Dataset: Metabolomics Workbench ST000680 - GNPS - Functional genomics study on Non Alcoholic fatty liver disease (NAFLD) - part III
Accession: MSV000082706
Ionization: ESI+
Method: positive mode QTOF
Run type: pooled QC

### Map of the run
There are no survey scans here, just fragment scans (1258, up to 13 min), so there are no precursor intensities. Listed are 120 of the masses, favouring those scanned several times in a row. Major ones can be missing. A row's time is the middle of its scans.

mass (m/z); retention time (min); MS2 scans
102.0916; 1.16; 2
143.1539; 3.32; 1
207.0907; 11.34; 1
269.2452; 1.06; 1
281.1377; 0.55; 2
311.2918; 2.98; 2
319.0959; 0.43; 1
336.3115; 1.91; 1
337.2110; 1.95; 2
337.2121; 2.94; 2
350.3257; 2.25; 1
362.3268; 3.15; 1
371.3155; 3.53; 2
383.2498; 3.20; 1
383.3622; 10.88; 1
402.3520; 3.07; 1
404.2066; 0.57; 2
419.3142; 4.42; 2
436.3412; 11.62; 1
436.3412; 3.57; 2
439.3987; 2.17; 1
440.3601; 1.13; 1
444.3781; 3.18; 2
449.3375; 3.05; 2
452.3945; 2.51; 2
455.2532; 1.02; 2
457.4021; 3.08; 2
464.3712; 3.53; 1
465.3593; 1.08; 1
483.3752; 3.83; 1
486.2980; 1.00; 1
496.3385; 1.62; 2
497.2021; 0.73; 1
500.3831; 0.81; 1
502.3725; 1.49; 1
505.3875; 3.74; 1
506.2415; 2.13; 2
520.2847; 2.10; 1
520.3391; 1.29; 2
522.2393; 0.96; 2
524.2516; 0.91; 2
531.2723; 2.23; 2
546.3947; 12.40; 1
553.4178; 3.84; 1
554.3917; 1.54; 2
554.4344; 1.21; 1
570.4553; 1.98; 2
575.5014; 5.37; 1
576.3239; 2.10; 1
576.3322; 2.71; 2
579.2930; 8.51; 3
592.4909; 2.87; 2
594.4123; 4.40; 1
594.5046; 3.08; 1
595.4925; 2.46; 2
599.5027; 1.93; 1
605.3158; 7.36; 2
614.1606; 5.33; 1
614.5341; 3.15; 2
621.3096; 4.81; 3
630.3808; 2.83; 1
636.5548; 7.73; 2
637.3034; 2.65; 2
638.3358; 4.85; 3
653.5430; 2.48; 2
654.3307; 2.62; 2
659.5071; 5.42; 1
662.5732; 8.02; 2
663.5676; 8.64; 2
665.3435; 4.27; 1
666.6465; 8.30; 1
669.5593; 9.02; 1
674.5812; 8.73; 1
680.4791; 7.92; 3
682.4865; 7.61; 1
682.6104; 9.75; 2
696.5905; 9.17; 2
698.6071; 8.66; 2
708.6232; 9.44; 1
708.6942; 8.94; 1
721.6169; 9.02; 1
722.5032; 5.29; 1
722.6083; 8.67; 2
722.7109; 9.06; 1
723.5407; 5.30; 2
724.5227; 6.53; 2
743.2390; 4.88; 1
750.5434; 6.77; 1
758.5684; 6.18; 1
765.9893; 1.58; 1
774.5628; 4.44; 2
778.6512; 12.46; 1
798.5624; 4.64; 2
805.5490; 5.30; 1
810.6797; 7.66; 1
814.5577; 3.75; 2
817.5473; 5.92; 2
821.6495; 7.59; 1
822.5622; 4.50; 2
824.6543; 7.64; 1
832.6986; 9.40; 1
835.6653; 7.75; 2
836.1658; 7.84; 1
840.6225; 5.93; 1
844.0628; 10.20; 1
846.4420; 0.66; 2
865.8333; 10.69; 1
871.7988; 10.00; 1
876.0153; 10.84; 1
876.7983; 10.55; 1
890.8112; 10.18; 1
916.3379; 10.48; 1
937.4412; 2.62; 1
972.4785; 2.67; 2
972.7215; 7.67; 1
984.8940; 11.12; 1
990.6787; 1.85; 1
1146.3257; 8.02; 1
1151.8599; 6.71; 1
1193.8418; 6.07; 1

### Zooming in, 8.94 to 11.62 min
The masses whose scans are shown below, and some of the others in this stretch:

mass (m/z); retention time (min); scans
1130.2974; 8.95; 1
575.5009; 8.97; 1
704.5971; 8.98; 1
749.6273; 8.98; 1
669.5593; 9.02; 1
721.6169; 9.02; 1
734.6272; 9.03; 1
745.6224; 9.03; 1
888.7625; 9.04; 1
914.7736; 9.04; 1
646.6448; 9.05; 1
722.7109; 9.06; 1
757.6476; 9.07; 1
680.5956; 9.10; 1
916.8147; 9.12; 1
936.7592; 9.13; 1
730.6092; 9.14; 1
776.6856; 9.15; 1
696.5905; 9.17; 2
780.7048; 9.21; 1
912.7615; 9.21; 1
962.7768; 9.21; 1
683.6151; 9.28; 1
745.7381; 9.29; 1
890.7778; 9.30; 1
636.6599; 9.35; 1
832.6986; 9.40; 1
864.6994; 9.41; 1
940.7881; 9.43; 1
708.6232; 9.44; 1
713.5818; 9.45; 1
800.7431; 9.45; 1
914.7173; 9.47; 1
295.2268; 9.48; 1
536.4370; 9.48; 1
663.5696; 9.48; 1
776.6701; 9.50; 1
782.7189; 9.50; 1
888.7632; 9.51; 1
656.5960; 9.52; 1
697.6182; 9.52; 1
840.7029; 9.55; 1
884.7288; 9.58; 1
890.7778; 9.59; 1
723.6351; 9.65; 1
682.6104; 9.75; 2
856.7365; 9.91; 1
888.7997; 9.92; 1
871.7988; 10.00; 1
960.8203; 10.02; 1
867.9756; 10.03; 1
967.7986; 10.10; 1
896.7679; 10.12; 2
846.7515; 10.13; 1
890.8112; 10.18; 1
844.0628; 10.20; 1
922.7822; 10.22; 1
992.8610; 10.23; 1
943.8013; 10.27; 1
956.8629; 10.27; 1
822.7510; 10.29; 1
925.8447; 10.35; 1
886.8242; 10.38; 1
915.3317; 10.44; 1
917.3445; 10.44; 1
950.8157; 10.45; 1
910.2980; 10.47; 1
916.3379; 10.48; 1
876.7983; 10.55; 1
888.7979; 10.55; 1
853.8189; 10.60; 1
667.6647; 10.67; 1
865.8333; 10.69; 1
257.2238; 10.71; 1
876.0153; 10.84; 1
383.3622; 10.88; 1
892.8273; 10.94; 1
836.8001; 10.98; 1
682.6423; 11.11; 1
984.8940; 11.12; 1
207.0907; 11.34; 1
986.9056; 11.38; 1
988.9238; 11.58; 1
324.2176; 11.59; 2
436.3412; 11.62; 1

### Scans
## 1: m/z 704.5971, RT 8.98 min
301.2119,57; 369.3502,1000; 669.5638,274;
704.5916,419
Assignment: [M+NH4]+ of CE 20:5;O, C47H74O3.
Annotated peaks:
m/z 369.3502 C27H45+
m/z 704.5916 C47H78NO3+ (precursor)

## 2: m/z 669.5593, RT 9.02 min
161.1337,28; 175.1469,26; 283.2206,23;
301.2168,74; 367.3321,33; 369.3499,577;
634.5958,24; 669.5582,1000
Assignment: Elutes with scan 1, and together they fit one molecule, C47H74O3, as [M+NH4]+ there and [M+H-H2O]+ here. Without that clue: [M+H]+ of C47H72O2; a weak lead is CC(C=CC1=C(C)CCCC1(C)C)=CC=CC(C)=CC(=O)OC1CCC2(C)C(=CCC3C2CCC2(C)C(C(C)CCCC(C)C)CCC32)C1 or something close to it.
Annotated peaks:
m/z 175.1469 C13H19+
m/z 301.2168 C20H29O2+
m/z 369.3499 C27H45+
m/z 669.5582 C47H73O2+ (precursor)
Possible structures for C47H72O2 [M+H]+ (probability):
CC(C=CC1=C(C)CCCC1(C)C)=CC=CC(C)=CC(=O)OC1CCC2(C)C(=CCC3C2CCC2(C)C(C(C)CCCC(C)C)CCC32)C1 (0.26)
CC(C=CC1=C(C)CCCC1(C)C)=CC=CC(C)=CC(=O)OC1CCC2(C)C(=CCC3C4CC(C(C)CCCC(C)C)CC4(C)CCC32)C1 (0.11)
something else (0.63)

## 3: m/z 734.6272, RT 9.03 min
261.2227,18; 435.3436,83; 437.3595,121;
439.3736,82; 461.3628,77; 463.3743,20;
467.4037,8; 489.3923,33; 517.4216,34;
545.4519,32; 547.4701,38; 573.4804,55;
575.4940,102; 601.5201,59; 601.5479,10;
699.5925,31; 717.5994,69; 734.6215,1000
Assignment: triacylglycerol; TG 42:3; C45H80O6; [M+NH4]+.
Annotated peaks:
m/z 437.3595 C27H49O4+
m/z 461.3628 C29H49O4+
m/z 489.3923 C31H53O4+
m/z 517.4216 C33H57O4+
m/z 547.4701 C35H63O4+
m/z 601.5201 C39H69O4+
m/z 699.5925 C45H79O5+
m/z 717.5994 C45H81O6+
m/z 734.6215 C45H84NO6+ (precursor)

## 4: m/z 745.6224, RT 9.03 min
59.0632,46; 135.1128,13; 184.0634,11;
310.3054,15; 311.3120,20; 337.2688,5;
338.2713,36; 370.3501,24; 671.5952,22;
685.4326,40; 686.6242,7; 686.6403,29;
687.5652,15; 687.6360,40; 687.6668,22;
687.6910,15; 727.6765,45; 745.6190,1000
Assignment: The ion is C49H81N2O3+. Another ion of the same compound would help confirm this.

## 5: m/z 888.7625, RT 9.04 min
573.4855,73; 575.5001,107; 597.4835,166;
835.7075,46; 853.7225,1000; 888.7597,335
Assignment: Likely formula C55H98O7 ([M+NH4]+, ion C55H102NO7+).
Annotated peaks:
m/z 573.4855 C37H65O4+
m/z 575.5001 C37H67O4+
m/z 853.7225 C55H97O6+
m/z 888.7597 C55H102NO7+ (precursor)

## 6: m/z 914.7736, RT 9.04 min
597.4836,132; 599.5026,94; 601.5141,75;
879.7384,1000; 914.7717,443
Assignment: Ion formula probably C57H104NO7+.
Annotated peaks:
m/z 597.4836 C39H65O4+
m/z 599.5026 C39H67O4+
m/z 879.7384 C57H99O6+
m/z 914.7717 C57H104NO7+ (precursor)

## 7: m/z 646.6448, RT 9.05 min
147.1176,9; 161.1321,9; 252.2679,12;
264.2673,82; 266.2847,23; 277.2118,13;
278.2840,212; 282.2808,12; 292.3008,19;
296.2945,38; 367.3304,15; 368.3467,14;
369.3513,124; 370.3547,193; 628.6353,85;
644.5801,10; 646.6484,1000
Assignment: The ion is C43H84NO2+.
Annotated peaks:
m/z 147.1176 C11H15+
m/z 161.1321 C12H17+
m/z 252.2679 C17H34N+
m/z 264.2673 C18H34N+
m/z 266.2847 C18H36N+
m/z 278.2840 C19H36N+
m/z 292.3008 C20H38N+
m/z 296.2945 C19H38NO+
m/z 628.6353 C43H82NO+
m/z 646.6484 C43H84NO2+ (precursor)

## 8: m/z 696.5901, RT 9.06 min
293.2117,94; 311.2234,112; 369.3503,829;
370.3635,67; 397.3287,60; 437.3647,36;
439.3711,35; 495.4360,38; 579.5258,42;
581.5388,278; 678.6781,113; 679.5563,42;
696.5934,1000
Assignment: The ion is C45H78NO4+. Class: Steroids and steroid derivatives.
Annotated peaks:
m/z 293.2117 C18H29O3+
m/z 311.2234 C21H29NO+•
m/z 369.3503 C27H45+
m/z 397.3287 C24H45O4+
m/z 696.5934 C45H78NO4+ (precursor)

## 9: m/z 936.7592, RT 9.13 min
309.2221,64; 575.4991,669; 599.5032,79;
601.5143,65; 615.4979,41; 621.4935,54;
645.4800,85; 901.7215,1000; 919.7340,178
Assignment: Ion formula probably C59H102NO7+.
Annotated peaks:
m/z 309.2221 C22H29O+
m/z 599.5032 C39H67O4+
m/z 615.4979 C39H67O5+
m/z 901.7215 C59H97O6+
m/z 919.7340 C59H99O7+

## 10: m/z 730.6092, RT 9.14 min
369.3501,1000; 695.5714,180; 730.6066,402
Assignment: Probably CE 22:6;O, C49H76O3, as [M+NH4]+.
Annotated peaks:
m/z 369.3501 C27H45+
m/z 695.5714 C49H75O2+
m/z 730.6066 C49H80NO3+ (precursor)

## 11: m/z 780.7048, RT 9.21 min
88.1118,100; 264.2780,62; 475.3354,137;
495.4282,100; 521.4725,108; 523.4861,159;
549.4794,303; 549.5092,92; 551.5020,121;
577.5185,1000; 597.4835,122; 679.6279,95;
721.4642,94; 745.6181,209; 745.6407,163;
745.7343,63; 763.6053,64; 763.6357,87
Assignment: Ion formula probably C48H94NO6+.

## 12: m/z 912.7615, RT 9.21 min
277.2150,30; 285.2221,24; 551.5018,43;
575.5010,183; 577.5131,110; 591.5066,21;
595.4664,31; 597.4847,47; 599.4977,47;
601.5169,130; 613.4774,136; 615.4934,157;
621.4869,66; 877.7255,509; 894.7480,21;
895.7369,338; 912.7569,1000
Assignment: Neutral losses: NH3 to 895.7369, H2O + NH3 to 877.7255. No confident formula. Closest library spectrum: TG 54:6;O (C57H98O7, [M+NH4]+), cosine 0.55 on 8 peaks; too weak to name it. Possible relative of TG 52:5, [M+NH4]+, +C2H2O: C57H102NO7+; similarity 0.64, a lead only.

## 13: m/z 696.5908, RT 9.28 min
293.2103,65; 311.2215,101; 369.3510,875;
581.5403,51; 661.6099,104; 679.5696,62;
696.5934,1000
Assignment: Likely formula C45H74O4 ([M+NH4]+, ion C45H78NO4+).
Annotated peaks:
m/z 293.2103 C18H29O3+
m/z 311.2215 C18H31O4+
m/z 369.3510 C27H45+
m/z 696.5934 C45H78NO4+ (precursor)

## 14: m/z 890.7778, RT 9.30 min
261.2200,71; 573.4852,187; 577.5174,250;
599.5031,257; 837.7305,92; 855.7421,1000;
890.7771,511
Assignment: Likely formula C55H100O7 ([M+NH4]+, ion C55H104NO7+). Class: Glycerolipids.
Annotated peaks:
m/z 261.2200 C18H29O+
m/z 573.4852 C37H65O4+
m/z 577.5174 C37H69O4+
m/z 837.7305 C55H97O5+
m/z 855.7421 C55H99O6+
m/z 890.7771 C55H104NO7+ (precursor)

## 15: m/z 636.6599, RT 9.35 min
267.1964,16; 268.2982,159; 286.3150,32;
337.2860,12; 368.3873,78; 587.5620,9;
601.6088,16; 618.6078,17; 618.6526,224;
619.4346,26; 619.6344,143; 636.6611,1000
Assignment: [M+H]+ of C42H85NO2; a weak lead is N-[(2S,3R)-3-hydroxyoctadecan-2-yl]tetracosanamide, CCCCCCCCCCCCCCCCCCCCCCCC(=O)NC(C)C(O)CCCCCCCCCCCCCCC or something close to it.
Annotated peaks:
m/z 268.2982 C18H38N+
m/z 368.3873 C24H50NO+
m/z 618.6526 C42H84NO+
m/z 619.6344 C42H83O2+
m/z 636.6611 C42H86NO2+ (precursor)

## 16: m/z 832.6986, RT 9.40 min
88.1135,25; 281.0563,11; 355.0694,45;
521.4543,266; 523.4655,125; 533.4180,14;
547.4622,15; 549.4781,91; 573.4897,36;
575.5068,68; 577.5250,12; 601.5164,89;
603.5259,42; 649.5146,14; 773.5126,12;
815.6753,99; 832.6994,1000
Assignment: Ion formula probably C51H94NO7+. This scan alone may not settle the call.
Annotated peaks:
m/z 521.4543 C33H61O4+
m/z 533.4180 C33H57O5+
m/z 573.4897 C37H65O4+
m/z 601.5164 C39H69O4+
m/z 815.6753 C51H91O7+
m/z 832.6994 C51H94NO7+ (precursor)

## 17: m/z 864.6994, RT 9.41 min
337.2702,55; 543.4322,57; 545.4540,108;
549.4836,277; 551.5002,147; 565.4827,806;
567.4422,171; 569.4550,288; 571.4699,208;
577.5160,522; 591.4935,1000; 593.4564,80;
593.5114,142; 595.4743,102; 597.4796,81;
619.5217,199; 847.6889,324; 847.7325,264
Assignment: The ion is C55H94NO6+.
Annotated peaks:
m/z 545.4540 C35H61O4+
m/z 551.5002 C35H67O4+
m/z 565.4827 C35H65O5+
m/z 567.4422 C37H59O4+
m/z 569.4550 C37H61O4+
m/z 571.4699 C37H63O4+
m/z 577.5160 C37H69O4+
m/z 593.4564 C39H61O4+
m/z 593.5114 C37H69O5+
m/z 595.4743 C39H63O4+

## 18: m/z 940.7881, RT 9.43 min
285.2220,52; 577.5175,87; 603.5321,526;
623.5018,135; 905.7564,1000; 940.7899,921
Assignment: Ion formula probably C59H106NO7+.
Annotated peaks:
m/z 285.2220 C20H29O+
m/z 577.5175 C37H69O4+
m/z 603.5321 C39H71O4+
m/z 623.5018 C41H67O4+
m/z 905.7564 C59H101O6+
m/z 940.7899 C59H106NO7+ (precursor)

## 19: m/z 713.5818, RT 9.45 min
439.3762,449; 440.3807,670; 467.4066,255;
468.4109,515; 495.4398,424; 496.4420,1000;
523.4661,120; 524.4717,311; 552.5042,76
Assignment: The ion is C47H78NaO3+. Another ion of the same compound would help confirm this. Much of the strong signal is not assigned to this ion.

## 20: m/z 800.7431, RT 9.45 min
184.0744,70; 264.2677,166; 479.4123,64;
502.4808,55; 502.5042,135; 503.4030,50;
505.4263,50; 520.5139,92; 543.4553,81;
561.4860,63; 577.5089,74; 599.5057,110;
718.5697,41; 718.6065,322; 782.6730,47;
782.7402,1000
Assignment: Likely formula C52H97NO4 ([M+H]+, ion C52H98NO4+). This scan alone may not settle the call.
Annotated peaks:
m/z 264.2677 C18H34N+
m/z 502.4808 C30H64NO4+
m/z 505.4263 C32H57O4+
m/z 561.4860 C36H65O4+
m/z 782.7402 C52H96NO3+
Possible structures for C52H97NO4 [M+H]+ (probability):
CCCCCC=CCC=CCCCCCCCC(=O)OCC(NC(=O)CCCCCCCCCCCCCCC)C(O)C=CCCCCCCCCCCCCC (in silico) (0.06)
something else (0.94)

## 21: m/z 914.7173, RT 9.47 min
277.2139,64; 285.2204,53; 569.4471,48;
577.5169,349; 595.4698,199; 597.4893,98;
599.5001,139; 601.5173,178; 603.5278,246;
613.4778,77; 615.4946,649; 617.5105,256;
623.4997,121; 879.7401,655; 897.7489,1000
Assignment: Ion formula probably C59H96NO6+.

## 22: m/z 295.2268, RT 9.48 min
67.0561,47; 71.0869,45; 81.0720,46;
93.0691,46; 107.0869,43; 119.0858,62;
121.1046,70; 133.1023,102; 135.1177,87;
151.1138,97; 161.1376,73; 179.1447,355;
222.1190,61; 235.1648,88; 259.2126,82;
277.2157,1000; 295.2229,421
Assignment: A weak lead: FA 18:3;O, C18H30O3, [M+H]+.
Annotated peaks:
m/z 93.0691 C7H9+
m/z 119.0858 C9H11+
m/z 277.2157 C18H29O2+
m/z 295.2229 C18H31O3+ (precursor)

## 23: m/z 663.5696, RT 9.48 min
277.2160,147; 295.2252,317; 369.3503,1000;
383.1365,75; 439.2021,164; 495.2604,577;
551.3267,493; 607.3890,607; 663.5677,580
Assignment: Likely formula C45H74O3 ([M+H]+, ion C45H75O3+).

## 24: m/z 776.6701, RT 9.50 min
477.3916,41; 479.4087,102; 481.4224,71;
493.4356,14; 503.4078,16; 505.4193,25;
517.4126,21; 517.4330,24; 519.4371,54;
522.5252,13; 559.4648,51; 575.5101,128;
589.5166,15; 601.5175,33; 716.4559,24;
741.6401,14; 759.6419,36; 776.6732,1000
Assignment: The ion is C48H90NO6+. This scan alone may not settle the call.
Annotated peaks:
m/z 477.3916 C30H53O4+
m/z 479.4087 C30H55O4+
m/z 481.4224 C30H57O4+
m/z 503.4078 C32H55O4+
m/z 517.4126 C32H55NO4+•
m/z 519.4371 C33H59O4+
m/z 522.5252 C34H68NO2+
m/z 589.5166 C38H69O4+
m/z 601.5175 C39H69O4+
m/z 741.6401 C48H85O5+
m/z 776.6732 C48H90NO6+ (precursor)

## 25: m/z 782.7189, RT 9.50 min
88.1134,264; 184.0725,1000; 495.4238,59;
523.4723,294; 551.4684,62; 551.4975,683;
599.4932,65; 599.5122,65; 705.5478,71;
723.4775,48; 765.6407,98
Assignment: Level 4: C48H96NO6+.
Annotated peaks:
m/z 523.4723 C33H63O4+

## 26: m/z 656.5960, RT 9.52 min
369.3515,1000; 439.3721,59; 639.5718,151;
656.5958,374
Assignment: Likely formula C43H74O3 ([M+NH4]+, ion C43H78NO3+).
Annotated peaks:
m/z 369.3515 C27H45+
m/z 639.5718 C43H75O3+
m/z 656.5958 C43H78NO3+ (precursor)

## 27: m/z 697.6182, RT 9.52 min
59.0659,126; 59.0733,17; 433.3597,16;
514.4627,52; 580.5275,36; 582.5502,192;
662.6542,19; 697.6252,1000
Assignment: Ion formula probably C45H81N2O3+. Another ion of the same compound would help confirm this.
Annotated peaks:
m/z 514.4627 C34H60NO2+
m/z 582.5502 C39H70N2O+•
m/z 697.6252 C45H81N2O3+ (precursor)

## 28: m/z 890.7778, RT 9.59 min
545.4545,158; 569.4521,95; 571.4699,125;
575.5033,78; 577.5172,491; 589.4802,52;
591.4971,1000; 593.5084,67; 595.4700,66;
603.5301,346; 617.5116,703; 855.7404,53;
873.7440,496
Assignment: Ion formula probably C55H104NO7+.
Annotated peaks:
m/z 545.4545 C35H61O4+
m/z 575.5033 C37H67O4+
m/z 577.5172 C37H69O4+
m/z 589.4802 C37H65O5+
m/z 591.4971 C37H67O5+
m/z 617.5116 C39H69O5+
m/z 855.7404 C55H99O6+

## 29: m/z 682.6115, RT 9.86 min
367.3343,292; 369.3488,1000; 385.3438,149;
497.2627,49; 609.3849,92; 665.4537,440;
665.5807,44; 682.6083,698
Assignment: Ion formula probably C45H80NO3+. This scan alone may not settle the call.

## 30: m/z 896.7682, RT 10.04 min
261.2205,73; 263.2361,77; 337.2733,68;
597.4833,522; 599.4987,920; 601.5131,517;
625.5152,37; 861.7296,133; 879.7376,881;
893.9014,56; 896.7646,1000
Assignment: Lipid: TG 54:6 (C57H98O6, [M+NH4]+). Sum composition; the individual chains are not resolved.
Annotated peaks:
m/z 261.2205 C18H29O+
m/z 263.2361 C18H31O+
m/z 337.2733 C21H37O3+
m/z 625.5152 C41H69O4+
m/z 861.7296 C57H97O5+
m/z 879.7376 C57H99O6+
m/z 896.7646 C57H102NO6+ (precursor)

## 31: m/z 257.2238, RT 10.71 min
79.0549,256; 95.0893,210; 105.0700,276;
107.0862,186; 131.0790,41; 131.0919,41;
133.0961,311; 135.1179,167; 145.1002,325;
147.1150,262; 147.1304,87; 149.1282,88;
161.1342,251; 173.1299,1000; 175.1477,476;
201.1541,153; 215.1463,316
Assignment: Fragments with one fitting formula: 149.1282 C6H17N2O2+, 145.1002 C11H13+, 107.0862 C8H11+, 79.0549 C6H7+. No confident formula. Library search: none.

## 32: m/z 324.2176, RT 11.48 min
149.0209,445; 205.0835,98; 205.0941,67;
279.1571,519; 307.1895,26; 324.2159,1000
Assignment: Ion formula probably C18H30NO4+. This scan alone may not settle the call.

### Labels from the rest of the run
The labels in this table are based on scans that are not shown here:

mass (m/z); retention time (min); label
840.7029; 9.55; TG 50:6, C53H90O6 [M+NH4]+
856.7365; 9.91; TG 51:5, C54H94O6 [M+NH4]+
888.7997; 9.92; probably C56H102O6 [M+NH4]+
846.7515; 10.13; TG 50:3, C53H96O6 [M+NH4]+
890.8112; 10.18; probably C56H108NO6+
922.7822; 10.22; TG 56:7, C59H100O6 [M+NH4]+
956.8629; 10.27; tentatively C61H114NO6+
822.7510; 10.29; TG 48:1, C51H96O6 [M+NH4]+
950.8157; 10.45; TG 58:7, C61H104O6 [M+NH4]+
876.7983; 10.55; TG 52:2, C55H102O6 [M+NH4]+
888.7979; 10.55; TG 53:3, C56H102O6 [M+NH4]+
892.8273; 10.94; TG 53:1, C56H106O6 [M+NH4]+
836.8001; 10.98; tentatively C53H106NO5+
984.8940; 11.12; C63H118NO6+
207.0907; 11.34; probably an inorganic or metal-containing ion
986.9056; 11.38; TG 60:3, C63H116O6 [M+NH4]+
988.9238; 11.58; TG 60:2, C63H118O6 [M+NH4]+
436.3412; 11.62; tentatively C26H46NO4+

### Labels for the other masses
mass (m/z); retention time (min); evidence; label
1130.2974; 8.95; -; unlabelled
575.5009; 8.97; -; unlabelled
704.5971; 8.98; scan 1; CE 20:5;O, C47H74O3 [M+NH4]+
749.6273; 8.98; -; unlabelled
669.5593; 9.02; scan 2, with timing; tentatively CC(C=CC1=C(C)CCCC1(C)C)=CC=CC(C)=CC(=O)OC1CCC2(C)C(=CCC3C2CCC2(C)C(C(C)CCCC(C)C)CCC32)C1 or an isomer, C47H72O2 [M+H]+, though it may just be [M+H-H2O]+ of the molecule that gives 704.5971 (CE 20:5;O)
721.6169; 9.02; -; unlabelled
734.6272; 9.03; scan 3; TG 42:3, C45H80O6 [M+NH4]+
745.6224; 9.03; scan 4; probably C49H81N2O3+
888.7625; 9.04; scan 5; probably C55H98O7 [M+NH4]+
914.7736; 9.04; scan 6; tentatively C57H104NO7+
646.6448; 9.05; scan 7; C43H84NO2+
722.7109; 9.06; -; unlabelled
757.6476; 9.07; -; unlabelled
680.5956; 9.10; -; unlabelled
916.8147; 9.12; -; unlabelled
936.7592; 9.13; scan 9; tentatively C59H102NO7+
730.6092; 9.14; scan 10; likely CE 22:6;O, C49H76O3 [M+NH4]+
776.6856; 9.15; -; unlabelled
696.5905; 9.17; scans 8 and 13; probably C45H74O4 [M+NH4]+
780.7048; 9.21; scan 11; tentatively C48H94NO6+
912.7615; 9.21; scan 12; unlabelled
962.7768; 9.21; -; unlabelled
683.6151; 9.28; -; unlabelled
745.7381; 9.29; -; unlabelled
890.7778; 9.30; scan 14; probably C55H100O7 [M+NH4]+
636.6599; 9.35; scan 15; tentatively N-[(2S,3R)-3-hydroxyoctadecan-2-yl]tetracosanamide or an isomer, C42H85NO2 [M+H]+
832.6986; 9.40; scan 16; tentatively C51H94NO7+
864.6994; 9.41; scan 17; C55H94NO6+
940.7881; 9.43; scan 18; tentatively C59H106NO7+
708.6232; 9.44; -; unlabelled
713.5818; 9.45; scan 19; probably C47H78NaO3+ (the spectrum may be mixed)
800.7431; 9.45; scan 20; probably C52H97NO4 [M+H]+
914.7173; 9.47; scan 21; tentatively C59H96NO6+
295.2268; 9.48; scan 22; tentatively FA 18:3;O, C18H30O3 [M+H]+
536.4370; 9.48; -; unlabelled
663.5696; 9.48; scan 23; probably C45H74O3 [M+H]+
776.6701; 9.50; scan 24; probably C48H90NO6+
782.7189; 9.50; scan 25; C48H96NO6+
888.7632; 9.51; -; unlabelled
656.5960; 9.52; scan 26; probably C43H74O3 [M+NH4]+
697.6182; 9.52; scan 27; tentatively C45H81N2O3+
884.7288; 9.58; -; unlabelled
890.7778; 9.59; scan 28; tentatively C55H104NO7+
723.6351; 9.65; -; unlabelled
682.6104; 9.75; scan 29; tentatively C45H80NO3+
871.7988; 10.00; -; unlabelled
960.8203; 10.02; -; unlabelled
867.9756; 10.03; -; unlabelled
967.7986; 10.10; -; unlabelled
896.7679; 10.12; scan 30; TG 54:6, C57H98O6 [M+NH4]+
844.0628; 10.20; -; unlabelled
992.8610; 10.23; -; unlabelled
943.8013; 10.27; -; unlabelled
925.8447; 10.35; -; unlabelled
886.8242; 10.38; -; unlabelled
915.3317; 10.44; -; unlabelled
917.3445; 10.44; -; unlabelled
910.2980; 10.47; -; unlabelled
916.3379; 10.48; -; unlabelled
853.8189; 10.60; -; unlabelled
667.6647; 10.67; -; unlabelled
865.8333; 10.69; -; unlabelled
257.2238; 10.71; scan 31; unlabelled
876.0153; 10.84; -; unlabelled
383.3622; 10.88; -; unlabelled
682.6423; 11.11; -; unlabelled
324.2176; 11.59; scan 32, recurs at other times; tentatively C18H30NO4+ (perhaps background, or a peak's tail)